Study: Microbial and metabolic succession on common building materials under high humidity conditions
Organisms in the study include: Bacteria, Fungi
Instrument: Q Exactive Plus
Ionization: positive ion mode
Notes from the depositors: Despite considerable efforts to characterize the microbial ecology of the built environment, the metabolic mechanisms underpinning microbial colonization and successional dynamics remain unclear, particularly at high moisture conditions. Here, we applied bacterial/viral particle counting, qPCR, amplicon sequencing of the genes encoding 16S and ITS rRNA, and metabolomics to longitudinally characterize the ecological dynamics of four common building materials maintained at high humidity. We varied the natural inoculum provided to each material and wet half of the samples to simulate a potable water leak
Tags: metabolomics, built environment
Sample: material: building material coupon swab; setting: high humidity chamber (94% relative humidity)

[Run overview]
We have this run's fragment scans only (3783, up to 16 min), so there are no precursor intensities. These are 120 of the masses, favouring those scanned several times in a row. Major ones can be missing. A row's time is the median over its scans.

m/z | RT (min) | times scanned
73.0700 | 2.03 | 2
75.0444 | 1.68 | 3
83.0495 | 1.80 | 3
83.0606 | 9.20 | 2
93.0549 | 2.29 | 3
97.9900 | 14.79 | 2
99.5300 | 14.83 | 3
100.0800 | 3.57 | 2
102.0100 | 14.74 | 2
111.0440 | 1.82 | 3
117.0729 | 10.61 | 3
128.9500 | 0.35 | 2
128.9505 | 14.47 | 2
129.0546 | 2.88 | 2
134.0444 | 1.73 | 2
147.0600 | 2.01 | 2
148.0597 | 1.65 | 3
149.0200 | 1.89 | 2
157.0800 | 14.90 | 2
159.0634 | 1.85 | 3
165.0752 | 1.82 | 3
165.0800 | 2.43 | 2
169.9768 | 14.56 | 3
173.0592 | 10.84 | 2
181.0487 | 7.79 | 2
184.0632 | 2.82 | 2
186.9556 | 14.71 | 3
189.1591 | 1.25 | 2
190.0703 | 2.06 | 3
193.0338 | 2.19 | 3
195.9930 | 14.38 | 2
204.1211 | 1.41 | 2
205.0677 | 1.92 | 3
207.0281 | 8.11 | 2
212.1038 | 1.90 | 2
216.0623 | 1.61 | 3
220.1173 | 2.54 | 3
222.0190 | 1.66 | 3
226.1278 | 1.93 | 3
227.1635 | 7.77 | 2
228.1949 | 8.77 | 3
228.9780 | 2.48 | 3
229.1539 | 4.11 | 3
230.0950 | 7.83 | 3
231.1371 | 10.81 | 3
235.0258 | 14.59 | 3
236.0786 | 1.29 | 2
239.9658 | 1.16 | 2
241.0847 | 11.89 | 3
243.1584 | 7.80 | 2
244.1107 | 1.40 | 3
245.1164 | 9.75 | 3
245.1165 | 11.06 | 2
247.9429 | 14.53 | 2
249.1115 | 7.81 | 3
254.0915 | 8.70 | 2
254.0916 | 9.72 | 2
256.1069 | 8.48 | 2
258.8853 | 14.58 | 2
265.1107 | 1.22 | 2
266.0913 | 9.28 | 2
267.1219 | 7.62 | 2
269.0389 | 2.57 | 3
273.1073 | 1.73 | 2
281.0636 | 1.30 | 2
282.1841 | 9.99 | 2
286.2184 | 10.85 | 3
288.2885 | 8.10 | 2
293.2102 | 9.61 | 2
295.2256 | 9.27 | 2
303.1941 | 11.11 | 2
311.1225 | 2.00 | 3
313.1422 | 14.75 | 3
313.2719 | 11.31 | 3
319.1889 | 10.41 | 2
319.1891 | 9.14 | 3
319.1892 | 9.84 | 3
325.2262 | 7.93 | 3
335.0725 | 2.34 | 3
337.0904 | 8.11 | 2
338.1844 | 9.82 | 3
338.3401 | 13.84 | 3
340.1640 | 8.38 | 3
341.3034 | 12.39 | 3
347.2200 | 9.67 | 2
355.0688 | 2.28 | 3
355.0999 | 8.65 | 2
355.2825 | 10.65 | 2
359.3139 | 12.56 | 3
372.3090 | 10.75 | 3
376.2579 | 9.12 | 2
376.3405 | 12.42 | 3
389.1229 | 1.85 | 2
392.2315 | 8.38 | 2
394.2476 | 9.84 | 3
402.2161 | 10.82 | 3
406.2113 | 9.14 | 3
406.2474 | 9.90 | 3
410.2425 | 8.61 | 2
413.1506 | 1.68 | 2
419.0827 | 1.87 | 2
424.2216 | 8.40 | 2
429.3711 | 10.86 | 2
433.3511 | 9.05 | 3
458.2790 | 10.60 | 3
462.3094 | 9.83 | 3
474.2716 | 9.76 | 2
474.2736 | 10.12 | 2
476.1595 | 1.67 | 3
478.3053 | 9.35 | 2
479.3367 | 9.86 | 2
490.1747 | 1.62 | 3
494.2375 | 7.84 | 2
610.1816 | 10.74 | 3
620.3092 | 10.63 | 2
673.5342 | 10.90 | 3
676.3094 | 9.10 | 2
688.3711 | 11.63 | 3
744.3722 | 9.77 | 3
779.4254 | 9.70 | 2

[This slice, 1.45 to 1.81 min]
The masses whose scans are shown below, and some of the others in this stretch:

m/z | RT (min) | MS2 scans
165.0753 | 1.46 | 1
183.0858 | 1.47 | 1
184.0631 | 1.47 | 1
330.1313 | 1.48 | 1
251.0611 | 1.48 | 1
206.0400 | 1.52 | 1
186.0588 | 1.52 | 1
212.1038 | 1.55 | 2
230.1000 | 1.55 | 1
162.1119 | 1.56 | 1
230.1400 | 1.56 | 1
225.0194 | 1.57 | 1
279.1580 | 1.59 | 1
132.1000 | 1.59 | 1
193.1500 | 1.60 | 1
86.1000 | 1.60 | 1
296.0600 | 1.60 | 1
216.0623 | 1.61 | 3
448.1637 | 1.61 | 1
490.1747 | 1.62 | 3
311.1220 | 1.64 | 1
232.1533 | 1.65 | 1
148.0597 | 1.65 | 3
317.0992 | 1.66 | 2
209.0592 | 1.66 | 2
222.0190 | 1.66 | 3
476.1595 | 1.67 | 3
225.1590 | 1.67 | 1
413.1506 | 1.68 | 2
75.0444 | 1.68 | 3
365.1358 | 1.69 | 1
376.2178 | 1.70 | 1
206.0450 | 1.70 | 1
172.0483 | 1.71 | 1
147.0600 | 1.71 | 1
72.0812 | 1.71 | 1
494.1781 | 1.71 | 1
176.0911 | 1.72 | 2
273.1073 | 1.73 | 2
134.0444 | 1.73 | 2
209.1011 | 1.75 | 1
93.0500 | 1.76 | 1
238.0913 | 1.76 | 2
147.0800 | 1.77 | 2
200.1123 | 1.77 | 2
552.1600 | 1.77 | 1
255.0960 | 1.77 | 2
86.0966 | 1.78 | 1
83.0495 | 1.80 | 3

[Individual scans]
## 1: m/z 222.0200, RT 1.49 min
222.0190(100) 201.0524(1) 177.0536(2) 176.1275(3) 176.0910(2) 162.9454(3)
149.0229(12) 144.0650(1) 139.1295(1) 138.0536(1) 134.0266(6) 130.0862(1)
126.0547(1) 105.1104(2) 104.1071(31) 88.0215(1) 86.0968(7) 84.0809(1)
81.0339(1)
Tentative composition C5H13KNO4S+. This ion alone may not settle the call.

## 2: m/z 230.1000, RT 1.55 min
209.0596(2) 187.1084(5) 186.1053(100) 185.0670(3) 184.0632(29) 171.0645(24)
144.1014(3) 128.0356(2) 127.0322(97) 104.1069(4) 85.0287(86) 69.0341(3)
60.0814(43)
Fragments with one fitting formula: 60.0814 C3H10N+.

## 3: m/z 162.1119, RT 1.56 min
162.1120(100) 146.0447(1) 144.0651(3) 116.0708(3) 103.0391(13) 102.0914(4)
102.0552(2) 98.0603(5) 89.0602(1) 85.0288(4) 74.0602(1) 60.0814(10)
Composition C7H16NO3+; not identified further. Confidence 1.00.
Annotated peaks:
- 60.0814 C3H10N+
- 85.0288 C4H5O2+
- 89.0602 C4H9O2+
- 98.0603 C5H8NO+
- 102.0552 C4H8NO2+
- 102.0914 C5H12NO+
- 103.0391 C4H7O3+
- 116.0708 C5H10NO2+
- 162.1120 C7H16NO3+ precursor

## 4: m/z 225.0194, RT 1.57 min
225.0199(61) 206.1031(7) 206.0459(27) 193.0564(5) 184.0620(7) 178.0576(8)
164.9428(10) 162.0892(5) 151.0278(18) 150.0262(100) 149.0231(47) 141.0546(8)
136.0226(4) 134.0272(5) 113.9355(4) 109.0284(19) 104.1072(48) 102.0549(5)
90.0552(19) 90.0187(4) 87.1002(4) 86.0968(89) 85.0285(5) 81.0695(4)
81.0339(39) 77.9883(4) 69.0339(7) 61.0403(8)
Fragments with one fitting formula: 90.0552 C3H8NO2+, 69.0339 C4H5O+.

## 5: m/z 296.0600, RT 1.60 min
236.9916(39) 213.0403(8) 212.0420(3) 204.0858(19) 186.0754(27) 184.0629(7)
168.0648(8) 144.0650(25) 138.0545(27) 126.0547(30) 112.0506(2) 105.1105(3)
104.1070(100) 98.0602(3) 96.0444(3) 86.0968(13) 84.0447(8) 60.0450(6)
Fragments with one fitting formula: 144.0650 C6H10NO3+, 86.0968 C5H12N+, 84.0447 C4H6NO+, 60.0450 C2H6NO+.

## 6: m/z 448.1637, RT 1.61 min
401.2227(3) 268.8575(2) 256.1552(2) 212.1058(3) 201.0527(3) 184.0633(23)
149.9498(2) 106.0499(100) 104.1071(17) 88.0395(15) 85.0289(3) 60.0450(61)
Fragments with one fitting formula: 106.0499 C3H8NO3+, 104.1071 C5H14NO+, 88.0395 C3H6NO2+, 60.0450 C2H6NO+. Commonly read as 104.1071 (choline), though other structures fit.

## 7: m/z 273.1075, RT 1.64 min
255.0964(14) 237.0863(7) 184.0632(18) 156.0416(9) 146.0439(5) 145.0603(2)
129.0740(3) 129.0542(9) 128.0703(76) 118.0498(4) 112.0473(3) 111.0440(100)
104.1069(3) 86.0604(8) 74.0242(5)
C11H17N2O6+; most likely C11H16N2O6 as [M+H]+. No structure assigned. Confidence 0.75.
Annotated peaks:
- 74.0242 C2H4NO2+
- 86.0604 C4H8NO+
- 111.0440 C6H7O2+
- 128.0703 C6H10NO2+
- 129.0542 C6H9O3+
- 146.0439 C5H8NO4+
- 184.0632 C11H8N2O+•
- 237.0863 C11H13N2O4+
- 255.0964 C11H15N2O5+

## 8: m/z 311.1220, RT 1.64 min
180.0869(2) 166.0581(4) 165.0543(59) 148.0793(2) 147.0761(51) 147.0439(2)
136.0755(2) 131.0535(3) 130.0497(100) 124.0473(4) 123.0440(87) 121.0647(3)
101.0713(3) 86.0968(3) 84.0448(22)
C14H19N2O6+; most likely C14H18N2O6 as [M+H]+. No structure assigned. Confidence 0.99.
Annotated peaks:
- 84.0448 C4H6NO+
- 123.0440 C7H7O2+
- 130.0497 C5H8NO3+
- 147.0761 C5H11N2O3+
- 165.0543 C9H9O3+
Chance of each structure for C14H18N2O6 [M+H]+:
- 0.14 NC(CCC(=O)NC(CC(=O)O)c1ccc(O)cc1)C(=O)O (in silico)
- 0.86 none of these

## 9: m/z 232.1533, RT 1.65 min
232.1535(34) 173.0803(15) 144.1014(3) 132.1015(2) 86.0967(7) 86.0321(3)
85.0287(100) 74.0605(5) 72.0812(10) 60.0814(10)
[M+H]+ of CAR 4:0, C11H21NO4; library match, given at the level the spectrum supports.
Annotated peaks:
- 60.0814 C3H10N+
- 85.0287 C4H5O2+
- 144.1014 C7H14NO2+
- 173.0803 C8H13O4+
- 232.1535 C11H22NO4+ precursor

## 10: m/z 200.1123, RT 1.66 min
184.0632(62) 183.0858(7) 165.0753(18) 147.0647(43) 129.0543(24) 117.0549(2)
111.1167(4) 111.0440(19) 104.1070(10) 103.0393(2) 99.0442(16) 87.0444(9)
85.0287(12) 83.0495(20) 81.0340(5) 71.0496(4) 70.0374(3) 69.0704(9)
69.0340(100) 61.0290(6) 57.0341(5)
Composition C6H18NO6+; not identified further. Confidence 1.00. Class: Organooxygen compounds.
Annotated peaks:
- 57.0341 C3H5O+
- 61.0290 C2H5O2+
- 69.0340 C4H5O+
- 69.0704 C5H9+
- 81.0340 C5H5O+
- 83.0495 C5H7O+
- 85.0287 C4H5O2+
- 87.0444 C4H7O2+
- 99.0442 C5H7O2+
- 111.0440 C6H7O2+
- 129.0543 C6H9O3+
- 147.0647 C6H11O4+
- 165.0753 C6H13O5+
- 183.0858 C6H15O6+

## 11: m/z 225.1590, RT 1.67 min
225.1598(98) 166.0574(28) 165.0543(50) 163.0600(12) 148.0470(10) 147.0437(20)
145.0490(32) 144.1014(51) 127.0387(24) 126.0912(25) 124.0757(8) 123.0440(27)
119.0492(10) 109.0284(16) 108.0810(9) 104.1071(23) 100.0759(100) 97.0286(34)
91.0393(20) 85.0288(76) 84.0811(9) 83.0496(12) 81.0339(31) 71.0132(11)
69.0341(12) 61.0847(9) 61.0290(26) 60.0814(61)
Candidate ion formulas, none certain: C12H21N2O2+ 0.34. Fragments with one fitting formula: 124.0757 C7H10NO+, 109.0284 C6H5O2+, 108.0810 C7H10N+, 104.1071 C5H14NO+, 100.0759 C5H10NO+, 97.0286 C5H5O2+, 85.0288 C4H5O2+, 84.0811 C5H10N+, 83.0496 C5H7O+, 81.0339 C5H5O+, 71.0132 C3H3O2+, 69.0341 C4H5O+, 61.0290 C2H5O2+, 60.0814 C3H10N+. Commonly read as 104.1071 (choline), 85.0288 (the acylcarnitine marker), though other structures fit.

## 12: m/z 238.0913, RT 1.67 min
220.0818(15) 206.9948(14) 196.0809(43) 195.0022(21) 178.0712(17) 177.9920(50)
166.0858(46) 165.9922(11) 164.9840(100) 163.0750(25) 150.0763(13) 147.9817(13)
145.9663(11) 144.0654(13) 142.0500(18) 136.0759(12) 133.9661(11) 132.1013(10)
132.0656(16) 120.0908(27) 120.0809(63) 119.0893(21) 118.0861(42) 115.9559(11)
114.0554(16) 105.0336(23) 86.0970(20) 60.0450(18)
C8H16NO7+; most likely C8H15NO7 as [M+H]+. No structure assigned.

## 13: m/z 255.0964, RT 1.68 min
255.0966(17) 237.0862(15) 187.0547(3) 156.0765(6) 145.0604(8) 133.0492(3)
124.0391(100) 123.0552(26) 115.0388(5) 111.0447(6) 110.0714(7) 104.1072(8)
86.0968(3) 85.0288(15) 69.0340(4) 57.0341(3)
Appears at about the same time as scan 7, and together they fit one molecule, C11H16N2O6, as [M+H]+ there and [M+H-H2O]+ here. The ion is then C11H15N2O5+.
Annotated peaks:
- 85.0288 C4H5O2+
- 111.0447 C6H7O2+
- 115.0388 C5H7O3+
- 123.0552 C6H7N2O+
- 124.0391 C6H6NO2+
- 145.0604 C5H9N2O3+
- 237.0862 C11H13N2O4+
- 255.0966 C11H15N2O5+ precursor

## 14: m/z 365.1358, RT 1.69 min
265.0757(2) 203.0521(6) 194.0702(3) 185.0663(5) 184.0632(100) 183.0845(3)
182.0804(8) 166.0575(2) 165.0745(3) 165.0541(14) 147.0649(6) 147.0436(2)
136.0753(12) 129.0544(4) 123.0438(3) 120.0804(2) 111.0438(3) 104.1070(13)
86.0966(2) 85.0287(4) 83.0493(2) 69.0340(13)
Candidate ion formulas, none certain: C14H25N2O7S+ 0.15. Fragments with one fitting formula: 104.1070 C5H14NO+, 69.0340 C4H5O+.

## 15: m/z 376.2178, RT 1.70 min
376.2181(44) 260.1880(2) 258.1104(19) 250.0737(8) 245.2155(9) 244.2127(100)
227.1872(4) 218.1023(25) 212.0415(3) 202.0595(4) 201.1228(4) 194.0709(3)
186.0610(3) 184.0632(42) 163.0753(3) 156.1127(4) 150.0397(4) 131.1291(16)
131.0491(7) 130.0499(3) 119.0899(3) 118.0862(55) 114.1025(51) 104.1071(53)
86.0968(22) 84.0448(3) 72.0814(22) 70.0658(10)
Candidate ion formulas, none certain: C15H30N5O6+ 0.18. Fragments with one fitting formula: 131.1291 C5H15N4+, 118.0862 C5H12NO2+, 104.1071 C5H14NO+, 86.0968 C5H12N+, 72.0814 C4H10N+, 70.0658 C4H8N+. Commonly read as 104.1071 (choline), 86.0968 (leucine or isoleucine immonium), though other structures fit.

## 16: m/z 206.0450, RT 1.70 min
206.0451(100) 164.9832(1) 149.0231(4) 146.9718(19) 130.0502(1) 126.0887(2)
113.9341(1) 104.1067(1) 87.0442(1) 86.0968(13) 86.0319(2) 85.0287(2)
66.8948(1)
[M+Na]+ of C5H13NO4S, probably choline sulfate, C[N+](C)(C)CCOS(=O)(=O)[O-]. Confidence 0.78.
Annotated peaks:
- 85.0287 C4H5O2+
- 86.0968 C5H12N+
- 87.0442 C4H7O2+
- 126.0887 C5H13NNaO+ (piece *OCC[N+](C)(C)C)
- 130.0502 C5H8NO3+
- 146.9718 C2H4NaO4S+
- 206.0451 C5H13NNaO4S+ precursor
Chance of each structure for C5H13NO4S [M+Na]+:
- 0.78 choline sulfate, C[N+](C)(C)CCOS(=O)(=O)[O-]
- 0.22 none of these

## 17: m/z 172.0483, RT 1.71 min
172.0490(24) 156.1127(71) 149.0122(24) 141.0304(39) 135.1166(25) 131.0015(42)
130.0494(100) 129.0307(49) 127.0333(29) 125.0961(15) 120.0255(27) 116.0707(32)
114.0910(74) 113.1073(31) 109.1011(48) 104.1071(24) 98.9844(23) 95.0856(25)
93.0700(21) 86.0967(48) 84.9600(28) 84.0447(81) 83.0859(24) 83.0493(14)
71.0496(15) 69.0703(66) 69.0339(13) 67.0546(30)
Fragments with one fitting formula: 130.0494 C5H8NO3+, 93.0700 C7H9+, 69.0339 C4H5O+, 67.0546 C5H7+.

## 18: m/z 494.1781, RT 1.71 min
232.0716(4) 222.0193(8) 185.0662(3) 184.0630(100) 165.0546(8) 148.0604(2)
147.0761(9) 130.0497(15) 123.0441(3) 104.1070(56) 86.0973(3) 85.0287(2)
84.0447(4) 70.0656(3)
Candidate ion formulas, none certain: C19H32N3O10S+ 0.25. Fragments with one fitting formula: 147.0761 C5H11N2O3+, 130.0497 C5H8NO3+, 104.1070 C5H14NO+. Commonly read as 104.1070 (choline), though other structures fit.

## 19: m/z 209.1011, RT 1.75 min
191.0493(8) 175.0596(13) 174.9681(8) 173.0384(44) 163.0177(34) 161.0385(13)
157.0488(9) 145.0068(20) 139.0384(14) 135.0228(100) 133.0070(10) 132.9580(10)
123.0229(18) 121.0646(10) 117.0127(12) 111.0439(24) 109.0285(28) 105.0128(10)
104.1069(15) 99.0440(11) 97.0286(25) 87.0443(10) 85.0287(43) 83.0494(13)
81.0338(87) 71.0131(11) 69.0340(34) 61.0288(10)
C8H17O6+; most likely C8H16O6 as [M+H]+. No structure assigned. Confidence 0.99.
Annotated peaks:
- 61.0288 C2H5O2+
- 69.0340 C4H5O+
- 71.0131 C3H3O2+
- 81.0338 C5H5O+
- 83.0494 C5H7O+
- 85.0287 C4H5O2+
- 87.0443 C4H7O2+
- 97.0286 C5H5O2+
- 99.0440 C5H7O2+
- 109.0285 C6H5O2+
- 111.0439 C6H7O2+
- 139.0384 C7H7O3+
- 157.0488 C7H9O4+
- 175.0596 C7H11O5+

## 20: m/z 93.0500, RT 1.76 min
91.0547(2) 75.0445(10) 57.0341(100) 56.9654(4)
No annotation.

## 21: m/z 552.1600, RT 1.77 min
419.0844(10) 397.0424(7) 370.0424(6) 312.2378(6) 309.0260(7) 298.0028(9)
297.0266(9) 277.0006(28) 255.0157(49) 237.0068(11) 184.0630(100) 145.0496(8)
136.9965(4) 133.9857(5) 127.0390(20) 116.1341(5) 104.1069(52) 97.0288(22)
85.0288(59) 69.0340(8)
Fragments with one fitting formula: 127.0390 C6H7O3+, 104.1069 C5H14NO+, 97.0288 C5H5O2+, 85.0288 C4H5O2+, 69.0340 C4H5O+. Commonly read as 104.1069 (choline), though other structures fit.

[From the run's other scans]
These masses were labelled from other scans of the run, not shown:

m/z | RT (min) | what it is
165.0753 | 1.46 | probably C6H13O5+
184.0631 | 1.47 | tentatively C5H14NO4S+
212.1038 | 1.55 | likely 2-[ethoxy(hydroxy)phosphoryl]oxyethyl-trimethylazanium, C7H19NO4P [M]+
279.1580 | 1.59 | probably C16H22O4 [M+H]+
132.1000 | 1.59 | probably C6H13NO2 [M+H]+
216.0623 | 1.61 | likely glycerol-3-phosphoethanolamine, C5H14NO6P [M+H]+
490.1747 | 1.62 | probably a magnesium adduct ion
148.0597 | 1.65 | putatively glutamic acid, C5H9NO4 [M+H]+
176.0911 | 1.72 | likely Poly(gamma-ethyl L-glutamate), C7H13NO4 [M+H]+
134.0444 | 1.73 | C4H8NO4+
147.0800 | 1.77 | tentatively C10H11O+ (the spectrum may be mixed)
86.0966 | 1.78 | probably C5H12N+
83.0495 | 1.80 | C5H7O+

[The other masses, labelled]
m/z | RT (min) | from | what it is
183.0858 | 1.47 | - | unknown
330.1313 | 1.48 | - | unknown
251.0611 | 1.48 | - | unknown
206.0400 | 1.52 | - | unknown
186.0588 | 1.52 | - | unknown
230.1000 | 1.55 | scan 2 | unknown
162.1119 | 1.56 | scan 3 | C7H16NO3+
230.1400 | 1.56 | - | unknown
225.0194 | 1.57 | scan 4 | unknown
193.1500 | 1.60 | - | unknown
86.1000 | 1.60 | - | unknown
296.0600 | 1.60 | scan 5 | unknown
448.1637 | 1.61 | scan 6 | unknown
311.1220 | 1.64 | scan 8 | probably C14H18N2O6 [M+H]+
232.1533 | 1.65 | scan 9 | putatively CAR 4:0, C11H21NO4 [M+H]+
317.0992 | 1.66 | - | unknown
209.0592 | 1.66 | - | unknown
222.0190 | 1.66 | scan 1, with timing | probably [M+K]+ of the molecule that gives 206.0450 (likely choline sulfate)
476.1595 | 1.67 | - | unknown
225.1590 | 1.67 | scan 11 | unknown
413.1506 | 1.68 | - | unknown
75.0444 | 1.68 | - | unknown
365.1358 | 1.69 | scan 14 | unknown
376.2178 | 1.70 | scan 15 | unknown
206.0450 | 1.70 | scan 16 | likely choline sulfate, C5H13NO4S [M+Na]+
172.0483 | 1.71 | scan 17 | unknown
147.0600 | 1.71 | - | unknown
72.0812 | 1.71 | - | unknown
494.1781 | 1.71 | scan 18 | unknown
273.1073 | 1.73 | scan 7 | probably C11H16N2O6 [M+H]+
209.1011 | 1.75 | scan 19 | probably C8H16O6 [M+H]+
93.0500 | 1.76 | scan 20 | unknown
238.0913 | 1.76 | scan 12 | probably C8H15NO7 [M+H]+
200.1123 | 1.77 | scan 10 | C6H18NO6+
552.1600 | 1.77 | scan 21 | unknown
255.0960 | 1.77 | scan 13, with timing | probably [M+H-H2O]+ of the molecule that gives 273.1073 (C11H16N2O6)

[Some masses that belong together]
- At 1.70 min, 2 masses probably come from one molecule, likely choline sulfate (C5H13NO4S): 206.0450 [M+Na]+ and 222.0190 [M+K]+.
- At 1.73 min, 2 masses probably come from one molecule, C11H16N2O6: 273.1073 [M+H]+ and 255.0960 [M+H-H2O]+.